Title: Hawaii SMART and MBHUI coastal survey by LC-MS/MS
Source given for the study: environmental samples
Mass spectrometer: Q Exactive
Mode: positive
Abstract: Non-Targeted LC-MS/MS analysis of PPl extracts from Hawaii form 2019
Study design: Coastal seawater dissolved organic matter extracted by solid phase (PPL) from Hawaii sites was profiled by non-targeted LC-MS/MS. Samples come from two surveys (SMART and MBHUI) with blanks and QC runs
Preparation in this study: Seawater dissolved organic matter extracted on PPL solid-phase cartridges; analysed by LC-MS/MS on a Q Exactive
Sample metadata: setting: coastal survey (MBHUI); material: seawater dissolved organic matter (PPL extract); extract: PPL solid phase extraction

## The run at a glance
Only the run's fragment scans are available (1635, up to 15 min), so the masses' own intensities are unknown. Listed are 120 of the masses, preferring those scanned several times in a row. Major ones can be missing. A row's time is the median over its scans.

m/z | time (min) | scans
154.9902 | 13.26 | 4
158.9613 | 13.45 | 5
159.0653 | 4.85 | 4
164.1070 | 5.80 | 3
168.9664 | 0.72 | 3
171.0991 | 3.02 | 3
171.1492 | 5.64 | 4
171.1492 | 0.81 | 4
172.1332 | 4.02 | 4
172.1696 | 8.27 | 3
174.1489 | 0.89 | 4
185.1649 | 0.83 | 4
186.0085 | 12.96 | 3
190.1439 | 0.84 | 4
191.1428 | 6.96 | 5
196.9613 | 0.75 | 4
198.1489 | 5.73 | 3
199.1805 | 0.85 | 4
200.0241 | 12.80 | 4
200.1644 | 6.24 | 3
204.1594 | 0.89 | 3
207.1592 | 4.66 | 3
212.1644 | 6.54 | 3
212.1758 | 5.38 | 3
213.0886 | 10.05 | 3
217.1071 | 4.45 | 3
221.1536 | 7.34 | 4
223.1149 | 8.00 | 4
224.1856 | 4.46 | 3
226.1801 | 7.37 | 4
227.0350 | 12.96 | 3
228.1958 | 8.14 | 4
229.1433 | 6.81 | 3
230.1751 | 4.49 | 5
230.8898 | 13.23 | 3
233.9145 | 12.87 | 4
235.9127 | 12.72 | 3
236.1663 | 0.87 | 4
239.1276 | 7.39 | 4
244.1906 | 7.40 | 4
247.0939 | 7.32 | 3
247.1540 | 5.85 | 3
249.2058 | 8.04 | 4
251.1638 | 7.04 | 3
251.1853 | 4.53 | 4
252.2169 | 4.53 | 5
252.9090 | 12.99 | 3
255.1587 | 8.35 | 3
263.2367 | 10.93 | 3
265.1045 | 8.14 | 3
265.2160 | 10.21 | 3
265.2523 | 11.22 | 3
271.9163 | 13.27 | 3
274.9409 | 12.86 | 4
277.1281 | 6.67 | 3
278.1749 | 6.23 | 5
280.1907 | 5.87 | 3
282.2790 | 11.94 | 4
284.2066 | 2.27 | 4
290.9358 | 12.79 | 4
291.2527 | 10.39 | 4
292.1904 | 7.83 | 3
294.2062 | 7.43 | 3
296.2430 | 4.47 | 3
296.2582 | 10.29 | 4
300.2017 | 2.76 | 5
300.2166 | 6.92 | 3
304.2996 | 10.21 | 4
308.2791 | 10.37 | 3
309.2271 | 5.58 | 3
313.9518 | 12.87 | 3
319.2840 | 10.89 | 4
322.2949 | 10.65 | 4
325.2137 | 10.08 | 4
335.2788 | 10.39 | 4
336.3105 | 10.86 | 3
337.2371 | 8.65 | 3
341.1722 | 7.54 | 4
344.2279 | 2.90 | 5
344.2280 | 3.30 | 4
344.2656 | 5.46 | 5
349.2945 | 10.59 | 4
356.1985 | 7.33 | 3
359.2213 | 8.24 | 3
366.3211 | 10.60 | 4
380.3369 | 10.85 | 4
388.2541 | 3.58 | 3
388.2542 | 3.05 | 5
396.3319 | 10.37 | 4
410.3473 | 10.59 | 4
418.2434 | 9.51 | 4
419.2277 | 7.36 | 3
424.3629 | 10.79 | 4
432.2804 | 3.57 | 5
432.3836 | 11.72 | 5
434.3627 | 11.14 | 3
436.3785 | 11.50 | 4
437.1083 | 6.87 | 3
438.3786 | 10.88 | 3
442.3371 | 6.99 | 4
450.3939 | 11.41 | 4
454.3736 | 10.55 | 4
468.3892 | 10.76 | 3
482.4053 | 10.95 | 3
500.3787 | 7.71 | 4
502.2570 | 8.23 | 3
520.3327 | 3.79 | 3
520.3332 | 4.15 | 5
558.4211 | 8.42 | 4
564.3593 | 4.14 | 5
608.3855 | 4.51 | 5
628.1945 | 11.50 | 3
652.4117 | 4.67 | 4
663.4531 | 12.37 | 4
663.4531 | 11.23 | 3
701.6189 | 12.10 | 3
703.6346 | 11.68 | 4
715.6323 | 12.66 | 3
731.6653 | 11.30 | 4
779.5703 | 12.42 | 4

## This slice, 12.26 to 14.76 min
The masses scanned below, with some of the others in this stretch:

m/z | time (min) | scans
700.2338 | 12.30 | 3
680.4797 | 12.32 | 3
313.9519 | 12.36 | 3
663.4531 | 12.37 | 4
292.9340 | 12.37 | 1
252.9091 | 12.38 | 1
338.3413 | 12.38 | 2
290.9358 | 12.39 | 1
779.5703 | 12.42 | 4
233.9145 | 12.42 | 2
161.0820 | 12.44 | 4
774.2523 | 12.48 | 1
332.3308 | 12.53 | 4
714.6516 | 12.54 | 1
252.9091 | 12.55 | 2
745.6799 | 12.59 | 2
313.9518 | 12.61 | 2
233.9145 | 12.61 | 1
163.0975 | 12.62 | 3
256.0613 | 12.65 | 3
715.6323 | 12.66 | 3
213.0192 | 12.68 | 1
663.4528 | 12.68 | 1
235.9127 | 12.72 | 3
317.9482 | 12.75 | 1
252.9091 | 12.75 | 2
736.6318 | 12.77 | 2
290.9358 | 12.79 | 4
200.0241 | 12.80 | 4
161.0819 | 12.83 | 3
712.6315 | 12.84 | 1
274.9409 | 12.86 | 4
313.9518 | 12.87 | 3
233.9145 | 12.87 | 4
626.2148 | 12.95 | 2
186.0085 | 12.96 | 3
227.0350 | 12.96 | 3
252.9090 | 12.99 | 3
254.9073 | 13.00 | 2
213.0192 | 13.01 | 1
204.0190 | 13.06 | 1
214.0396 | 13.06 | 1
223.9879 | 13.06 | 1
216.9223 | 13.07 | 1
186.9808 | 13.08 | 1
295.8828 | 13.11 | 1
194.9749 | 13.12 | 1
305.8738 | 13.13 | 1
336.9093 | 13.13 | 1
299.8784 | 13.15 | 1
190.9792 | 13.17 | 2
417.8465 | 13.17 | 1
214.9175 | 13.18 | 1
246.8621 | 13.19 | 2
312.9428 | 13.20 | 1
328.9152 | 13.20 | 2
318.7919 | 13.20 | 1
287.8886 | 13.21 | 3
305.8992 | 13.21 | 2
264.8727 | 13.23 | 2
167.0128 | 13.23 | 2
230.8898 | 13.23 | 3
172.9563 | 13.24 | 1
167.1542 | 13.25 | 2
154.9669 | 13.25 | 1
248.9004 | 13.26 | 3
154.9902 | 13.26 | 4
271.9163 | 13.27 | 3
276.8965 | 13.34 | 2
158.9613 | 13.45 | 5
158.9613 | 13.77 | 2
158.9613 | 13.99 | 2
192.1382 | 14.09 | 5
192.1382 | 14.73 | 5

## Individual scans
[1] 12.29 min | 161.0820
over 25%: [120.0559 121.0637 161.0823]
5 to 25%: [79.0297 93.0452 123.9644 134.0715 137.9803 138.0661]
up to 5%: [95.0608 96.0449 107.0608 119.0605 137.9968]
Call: Composition C8H9N4+; not identified further. (p = 1.00).
Peak formulas, by exact mass:
- 161.0823: precursor
- 134.0715: C7H8N3+
- 121.0637: C6H7N3+•
- 120.0559: C6H6N3+
- 119.0605: C7H7N2+
- 107.0608: C6H7N2+
- 95.0608: C5H7N2+
- 93.0452: C5H5N2+
- 79.0297: C4H3N2+

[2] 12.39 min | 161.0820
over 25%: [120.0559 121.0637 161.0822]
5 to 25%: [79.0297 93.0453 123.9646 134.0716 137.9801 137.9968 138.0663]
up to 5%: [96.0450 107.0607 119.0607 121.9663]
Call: Composition C8H9N4+; not identified further. (p = 1.00).
Peak formulas, by exact mass:
- 161.0822: precursor
- 134.0716: C7H8N3+
- 121.0637: C6H7N3+•
- 120.0559: C6H6N3+
- 119.0607: C7H7N2+
- 107.0607: C6H7N2+
- 93.0453: C5H5N2+
- 79.0297: C4H3N2+

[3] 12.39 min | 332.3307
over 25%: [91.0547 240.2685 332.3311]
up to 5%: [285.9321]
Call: Composition C23H42N+; not identified further. (p = 1.00). Class: Benzene and substituted derivatives.
Peak formulas, by exact mass:
- 332.3311: precursor
- 240.2685: C16H34N+
- 91.0547: C7H7+

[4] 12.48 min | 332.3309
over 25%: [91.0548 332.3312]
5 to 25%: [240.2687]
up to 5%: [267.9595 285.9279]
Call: Composition C23H42N+; not identified further. (p = 1.00). Class: Benzene and substituted derivatives.
Peak formulas, by exact mass:
- 332.3312: precursor
- 240.2687: C16H34N+
- 91.0548: C7H7+

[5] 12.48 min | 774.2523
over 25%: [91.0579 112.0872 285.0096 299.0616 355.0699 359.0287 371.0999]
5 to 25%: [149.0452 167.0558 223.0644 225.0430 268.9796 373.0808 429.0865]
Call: Likely siloxane background ion. (p = 0.95)

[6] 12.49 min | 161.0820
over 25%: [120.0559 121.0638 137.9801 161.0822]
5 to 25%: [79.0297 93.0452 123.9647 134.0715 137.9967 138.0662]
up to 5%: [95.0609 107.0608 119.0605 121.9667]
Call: Composition C8H9N4+; not identified further. (p = 1.00).
Peak formulas, by exact mass:
- 161.0822: precursor
- 134.0715: C7H8N3+
- 121.0638: C6H7N3+•
- 120.0559: C6H6N3+
- 107.0608: C6H7N2+
- 95.0609: C5H7N2+
- 93.0452: C5H5N2+
- 79.0297: C4H3N2+

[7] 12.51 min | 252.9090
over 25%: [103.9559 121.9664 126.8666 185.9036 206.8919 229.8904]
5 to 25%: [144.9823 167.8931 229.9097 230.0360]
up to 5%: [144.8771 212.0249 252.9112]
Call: Likely inorganic or metal-containing ion. (p = 0.80)

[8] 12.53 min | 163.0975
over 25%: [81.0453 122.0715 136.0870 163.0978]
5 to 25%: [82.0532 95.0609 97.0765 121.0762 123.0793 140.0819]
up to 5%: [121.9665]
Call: Composition C8H11N4+; not identified further. (p = 1.00).
Peak formulas, by exact mass:
- 163.0978: precursor
- 136.0870: C7H10N3+
- 123.0793: C6H9N3+•
- 122.0715: C6H8N3+
- 121.0762: C7H9N2+
- 97.0765: C5H9N2+
- 95.0609: C5H7N2+
- 81.0453: C4H5N2+

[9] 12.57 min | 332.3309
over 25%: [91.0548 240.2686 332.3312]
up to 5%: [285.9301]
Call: Benzyl-dimethyl-tetradecylammonium, CCCCCCCCCCCCCC[N+](C)(C)Cc1ccccc1 or a close isomer (C23H42N, [M]+). (p = 0.97). Class: Benzene and substituted derivatives.
Peak formulas, by exact mass:
- 332.3312: precursor
- 240.2686: C16H34N+
- 91.0548: C7H7+

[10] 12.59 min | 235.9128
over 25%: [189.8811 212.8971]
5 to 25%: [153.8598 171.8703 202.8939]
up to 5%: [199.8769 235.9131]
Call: Likely inorganic or metal-containing ion. (p = 0.80)

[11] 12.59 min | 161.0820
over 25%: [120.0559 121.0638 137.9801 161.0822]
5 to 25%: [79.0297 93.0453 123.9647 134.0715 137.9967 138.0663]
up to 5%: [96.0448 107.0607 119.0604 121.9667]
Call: Composition C8H9N4+; not identified further. (p = 1.00).
Peak formulas, by exact mass:
- 161.0822: precursor
- 134.0715: C7H8N3+
- 121.0638: C6H7N3+•
- 120.0559: C6H6N3+
- 119.0604: C7H7N2+
- 107.0607: C6H7N2+
- 93.0453: C5H5N2+
- 79.0297: C4H3N2+

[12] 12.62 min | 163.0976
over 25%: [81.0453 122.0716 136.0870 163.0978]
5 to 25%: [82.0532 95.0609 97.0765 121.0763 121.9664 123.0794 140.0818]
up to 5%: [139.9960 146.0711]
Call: Composition C8H11N4+; not identified further. (p = 1.00).
Peak formulas, by exact mass:
- 163.0978: precursor
- 136.0870: C7H10N3+
- 123.0794: C6H9N3+•
- 122.0716: C6H8N3+
- 121.0763: C7H9N2+
- 97.0765: C5H9N2+
- 95.0609: C5H7N2+
- 81.0453: C4H5N2+

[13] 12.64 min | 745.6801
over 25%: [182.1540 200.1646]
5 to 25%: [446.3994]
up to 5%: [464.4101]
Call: The ion is best explained as C47H89N2O4+.
Peak formulas, by exact mass:
- 446.3994: C29H52NO2+
- 200.1646: C11H22NO2+
- 182.1540: C11H20NO+

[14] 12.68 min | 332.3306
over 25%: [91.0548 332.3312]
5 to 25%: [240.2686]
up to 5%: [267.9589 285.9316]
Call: Benzyl-dimethyl-tetradecylammonium, CCCCCCCCCCCCCC[N+](C)(C)Cc1ccccc1 or a close isomer (C23H42N, [M]+). (p = 0.97). Class: Benzene and substituted derivatives.
Peak formulas, by exact mass:
- 332.3312: precursor
- 240.2686: C16H34N+
- 91.0548: C7H7+

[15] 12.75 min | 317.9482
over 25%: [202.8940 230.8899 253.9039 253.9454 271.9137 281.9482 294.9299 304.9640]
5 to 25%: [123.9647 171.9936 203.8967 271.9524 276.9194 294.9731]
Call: Likely inorganic or metal-containing ion. (p = 0.80)

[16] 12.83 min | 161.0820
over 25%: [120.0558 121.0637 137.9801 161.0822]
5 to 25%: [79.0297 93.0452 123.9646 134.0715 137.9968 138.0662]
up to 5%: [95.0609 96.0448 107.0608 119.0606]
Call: Composition C8H9N4+; not identified further. (p = 1.00).
Peak formulas, by exact mass:
- 161.0822: precursor
- 134.0715: C7H8N3+
- 121.0637: C6H7N3+•
- 120.0558: C6H6N3+
- 119.0606: C7H7N2+
- 107.0608: C6H7N2+
- 95.0609: C5H7N2+
- 93.0452: C5H5N2+
- 79.0297: C4H3N2+

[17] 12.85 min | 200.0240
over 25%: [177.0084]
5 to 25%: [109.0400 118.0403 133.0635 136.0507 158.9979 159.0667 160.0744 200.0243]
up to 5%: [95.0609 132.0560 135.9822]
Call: Likely iron adduct ion: FeC6H12N2O2+. (p = 0.57)

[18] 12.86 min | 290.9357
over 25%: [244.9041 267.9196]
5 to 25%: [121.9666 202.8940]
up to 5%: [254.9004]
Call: Likely inorganic or metal-containing ion. (p = 0.80)

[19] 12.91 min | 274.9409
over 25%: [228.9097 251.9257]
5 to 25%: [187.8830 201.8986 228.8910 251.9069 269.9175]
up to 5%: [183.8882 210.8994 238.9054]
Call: Likely inorganic or metal-containing ion. (p = 0.80)

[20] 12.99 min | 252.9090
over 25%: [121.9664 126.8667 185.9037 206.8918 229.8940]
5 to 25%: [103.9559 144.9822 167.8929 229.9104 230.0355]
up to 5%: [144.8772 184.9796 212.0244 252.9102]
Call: Likely inorganic or metal-containing ion. (p = 0.80)

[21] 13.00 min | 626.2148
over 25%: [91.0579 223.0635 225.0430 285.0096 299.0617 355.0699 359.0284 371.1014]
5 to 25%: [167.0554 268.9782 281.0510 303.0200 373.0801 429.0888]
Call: Likely siloxane background ion. (p = 0.95)

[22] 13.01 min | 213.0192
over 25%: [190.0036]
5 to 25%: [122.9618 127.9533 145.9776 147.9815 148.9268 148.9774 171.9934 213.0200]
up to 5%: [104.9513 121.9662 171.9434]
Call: Likely iron adduct ion: FeC6H11N3O2+. (p = 0.89)

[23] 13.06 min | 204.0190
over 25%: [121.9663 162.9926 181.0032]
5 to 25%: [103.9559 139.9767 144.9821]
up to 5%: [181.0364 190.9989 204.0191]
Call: Likely metal adduct ion. (p = 0.71)

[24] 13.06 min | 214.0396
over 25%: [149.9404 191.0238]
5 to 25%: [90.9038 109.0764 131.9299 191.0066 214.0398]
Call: Likely iron adduct ion: FeC7H14N2O2+. (p = 0.56)

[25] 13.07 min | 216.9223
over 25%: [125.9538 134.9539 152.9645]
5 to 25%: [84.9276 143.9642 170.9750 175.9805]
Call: Likely inorganic or metal-containing ion. (p = 0.80)

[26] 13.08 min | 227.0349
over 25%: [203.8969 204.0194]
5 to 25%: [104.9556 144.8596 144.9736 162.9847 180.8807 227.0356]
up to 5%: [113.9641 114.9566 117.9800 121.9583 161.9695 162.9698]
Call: Likely inorganic or metal-containing ion. (p = 0.80)

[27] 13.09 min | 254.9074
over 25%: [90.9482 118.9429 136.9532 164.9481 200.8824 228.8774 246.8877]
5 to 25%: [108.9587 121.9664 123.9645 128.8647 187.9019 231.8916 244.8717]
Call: Likely inorganic or metal-containing ion. (p = 0.65)

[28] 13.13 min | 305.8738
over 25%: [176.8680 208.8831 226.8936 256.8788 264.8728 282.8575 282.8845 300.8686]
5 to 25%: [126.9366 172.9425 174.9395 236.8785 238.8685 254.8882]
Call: Likely inorganic or metal-containing ion. (p = 0.80)

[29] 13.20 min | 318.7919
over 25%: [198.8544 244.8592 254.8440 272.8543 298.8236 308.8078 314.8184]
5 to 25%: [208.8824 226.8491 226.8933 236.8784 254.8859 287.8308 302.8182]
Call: Likely inorganic or metal-containing ion. (p = 0.80)

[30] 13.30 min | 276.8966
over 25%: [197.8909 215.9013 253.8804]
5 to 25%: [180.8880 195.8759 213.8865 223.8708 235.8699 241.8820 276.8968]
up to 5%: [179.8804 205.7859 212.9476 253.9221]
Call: Likely inorganic or metal-containing ion. (p = 0.80)

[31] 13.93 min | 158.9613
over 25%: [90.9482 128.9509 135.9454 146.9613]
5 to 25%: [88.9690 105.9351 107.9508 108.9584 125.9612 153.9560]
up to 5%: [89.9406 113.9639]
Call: Likely salt cluster ion. (p = 0.80)

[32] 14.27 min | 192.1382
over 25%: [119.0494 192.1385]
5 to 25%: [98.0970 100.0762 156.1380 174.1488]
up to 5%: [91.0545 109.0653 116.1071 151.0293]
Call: Composition C12H18NO+; not identified further. (p = 0.99). Class: Benzene and substituted derivatives.
Peak formulas, by exact mass:
- 192.1385: precursor
- 119.0494: C8H7O+
- 100.0762: C5H10NO+
- 98.0970: C6H12N+
- 91.0545: C7H7+

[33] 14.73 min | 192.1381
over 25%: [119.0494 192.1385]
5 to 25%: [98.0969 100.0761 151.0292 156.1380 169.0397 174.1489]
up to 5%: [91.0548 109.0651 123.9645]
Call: Composition C12H18NO+; not identified further. (p = 1.00). Class: Benzene and substituted derivatives.
Peak formulas, by exact mass:
- 192.1385: precursor
- 119.0494: C8H7O+
- 109.0651: C7H9O+
- 100.0761: C5H10NO+
- 98.0969: C6H12N+

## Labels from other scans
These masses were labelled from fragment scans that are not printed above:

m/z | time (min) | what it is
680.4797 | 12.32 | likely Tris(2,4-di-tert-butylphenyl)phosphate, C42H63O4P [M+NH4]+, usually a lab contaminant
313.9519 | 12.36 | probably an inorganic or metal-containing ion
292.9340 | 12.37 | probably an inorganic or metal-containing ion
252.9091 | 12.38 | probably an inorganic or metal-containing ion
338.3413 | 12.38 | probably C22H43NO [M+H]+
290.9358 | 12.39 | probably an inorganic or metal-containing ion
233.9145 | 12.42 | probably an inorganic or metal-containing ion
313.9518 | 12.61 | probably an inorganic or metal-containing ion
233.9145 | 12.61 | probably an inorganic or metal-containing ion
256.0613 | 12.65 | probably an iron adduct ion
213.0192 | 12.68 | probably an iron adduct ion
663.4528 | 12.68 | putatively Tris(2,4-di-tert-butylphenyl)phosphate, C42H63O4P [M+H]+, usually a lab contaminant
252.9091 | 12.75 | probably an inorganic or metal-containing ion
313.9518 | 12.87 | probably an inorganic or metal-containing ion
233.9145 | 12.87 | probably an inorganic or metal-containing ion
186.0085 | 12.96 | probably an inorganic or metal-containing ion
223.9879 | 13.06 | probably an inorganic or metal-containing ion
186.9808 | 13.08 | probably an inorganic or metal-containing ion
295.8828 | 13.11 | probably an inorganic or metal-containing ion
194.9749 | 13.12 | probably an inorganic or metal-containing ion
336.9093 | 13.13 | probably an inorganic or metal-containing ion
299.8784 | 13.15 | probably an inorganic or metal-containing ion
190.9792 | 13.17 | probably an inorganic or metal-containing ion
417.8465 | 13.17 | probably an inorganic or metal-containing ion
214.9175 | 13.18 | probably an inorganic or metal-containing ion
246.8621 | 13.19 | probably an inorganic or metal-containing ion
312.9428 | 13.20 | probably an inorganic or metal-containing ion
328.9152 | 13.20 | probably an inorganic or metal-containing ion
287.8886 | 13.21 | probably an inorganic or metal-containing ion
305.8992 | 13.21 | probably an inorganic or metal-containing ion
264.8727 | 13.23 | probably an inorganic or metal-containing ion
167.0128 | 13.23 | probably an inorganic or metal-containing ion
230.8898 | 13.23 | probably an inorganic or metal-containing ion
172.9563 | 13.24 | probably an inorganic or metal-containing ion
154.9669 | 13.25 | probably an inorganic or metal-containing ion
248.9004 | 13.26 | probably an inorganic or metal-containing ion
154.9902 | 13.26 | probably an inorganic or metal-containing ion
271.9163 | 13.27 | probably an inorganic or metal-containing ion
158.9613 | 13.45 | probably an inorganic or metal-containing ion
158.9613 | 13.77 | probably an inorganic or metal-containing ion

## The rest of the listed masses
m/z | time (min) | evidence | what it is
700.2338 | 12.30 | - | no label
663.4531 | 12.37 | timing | probably [M+H]+ of the molecule that gives 680.4797 (likely Tris(2,4-di-tert-butylphenyl)phosphate), usually a lab contaminant
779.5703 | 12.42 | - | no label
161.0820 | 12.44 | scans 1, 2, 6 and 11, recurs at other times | C8H9N4+ (perhaps background, or a peak's tail)
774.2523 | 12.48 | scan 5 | probably a siloxane background ion
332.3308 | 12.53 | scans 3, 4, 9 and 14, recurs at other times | Benzyl-dimethyl-tetradecylammonium or an isomer, C23H42N [M]+, usually a lab contaminant (perhaps background, or a peak's tail)
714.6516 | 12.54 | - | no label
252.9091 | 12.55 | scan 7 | probably an inorganic or metal-containing ion
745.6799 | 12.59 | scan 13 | C47H89N2O4+
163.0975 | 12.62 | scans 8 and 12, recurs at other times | C8H11N4+ (perhaps background, or a peak's tail)
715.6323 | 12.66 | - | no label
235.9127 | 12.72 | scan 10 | probably an inorganic or metal-containing ion
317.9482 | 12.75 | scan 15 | probably an inorganic or metal-containing ion
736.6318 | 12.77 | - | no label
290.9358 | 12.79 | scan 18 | probably an inorganic or metal-containing ion
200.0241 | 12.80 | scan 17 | probably an iron adduct ion
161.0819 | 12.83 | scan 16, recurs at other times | C8H9N4+ (perhaps background, or a peak's tail)
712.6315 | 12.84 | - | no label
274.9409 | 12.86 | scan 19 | probably an inorganic or metal-containing ion
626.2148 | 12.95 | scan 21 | probably a siloxane background ion
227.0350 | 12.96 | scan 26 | probably an inorganic or metal-containing ion
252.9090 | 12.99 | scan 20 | probably an inorganic or metal-containing ion
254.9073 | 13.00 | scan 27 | probably an inorganic or metal-containing ion
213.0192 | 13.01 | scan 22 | probably an iron adduct ion
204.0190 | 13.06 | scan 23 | probably a metal adduct ion
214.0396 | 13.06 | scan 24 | probably an iron adduct ion
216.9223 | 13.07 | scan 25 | probably an inorganic or metal-containing ion
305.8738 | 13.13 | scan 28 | probably an inorganic or metal-containing ion
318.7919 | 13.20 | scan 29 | probably an inorganic or metal-containing ion
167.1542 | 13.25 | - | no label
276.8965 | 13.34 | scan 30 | probably an inorganic or metal-containing ion
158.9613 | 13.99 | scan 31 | probably a salt cluster ion
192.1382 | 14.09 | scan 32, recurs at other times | C12H18NO+ (perhaps background, or a peak's tail)
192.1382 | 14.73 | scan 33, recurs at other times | C12H18NO+ (perhaps background, or a peak's tail)

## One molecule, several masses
- At 12.32 min, 2 masses probably come from one molecule, likely Tris(2,4-di-tert-butylphenyl)phosphate (C42H63O4P), usually a lab contaminant: 680.4797 [M+NH4]+ and 663.4531 [M+H]+.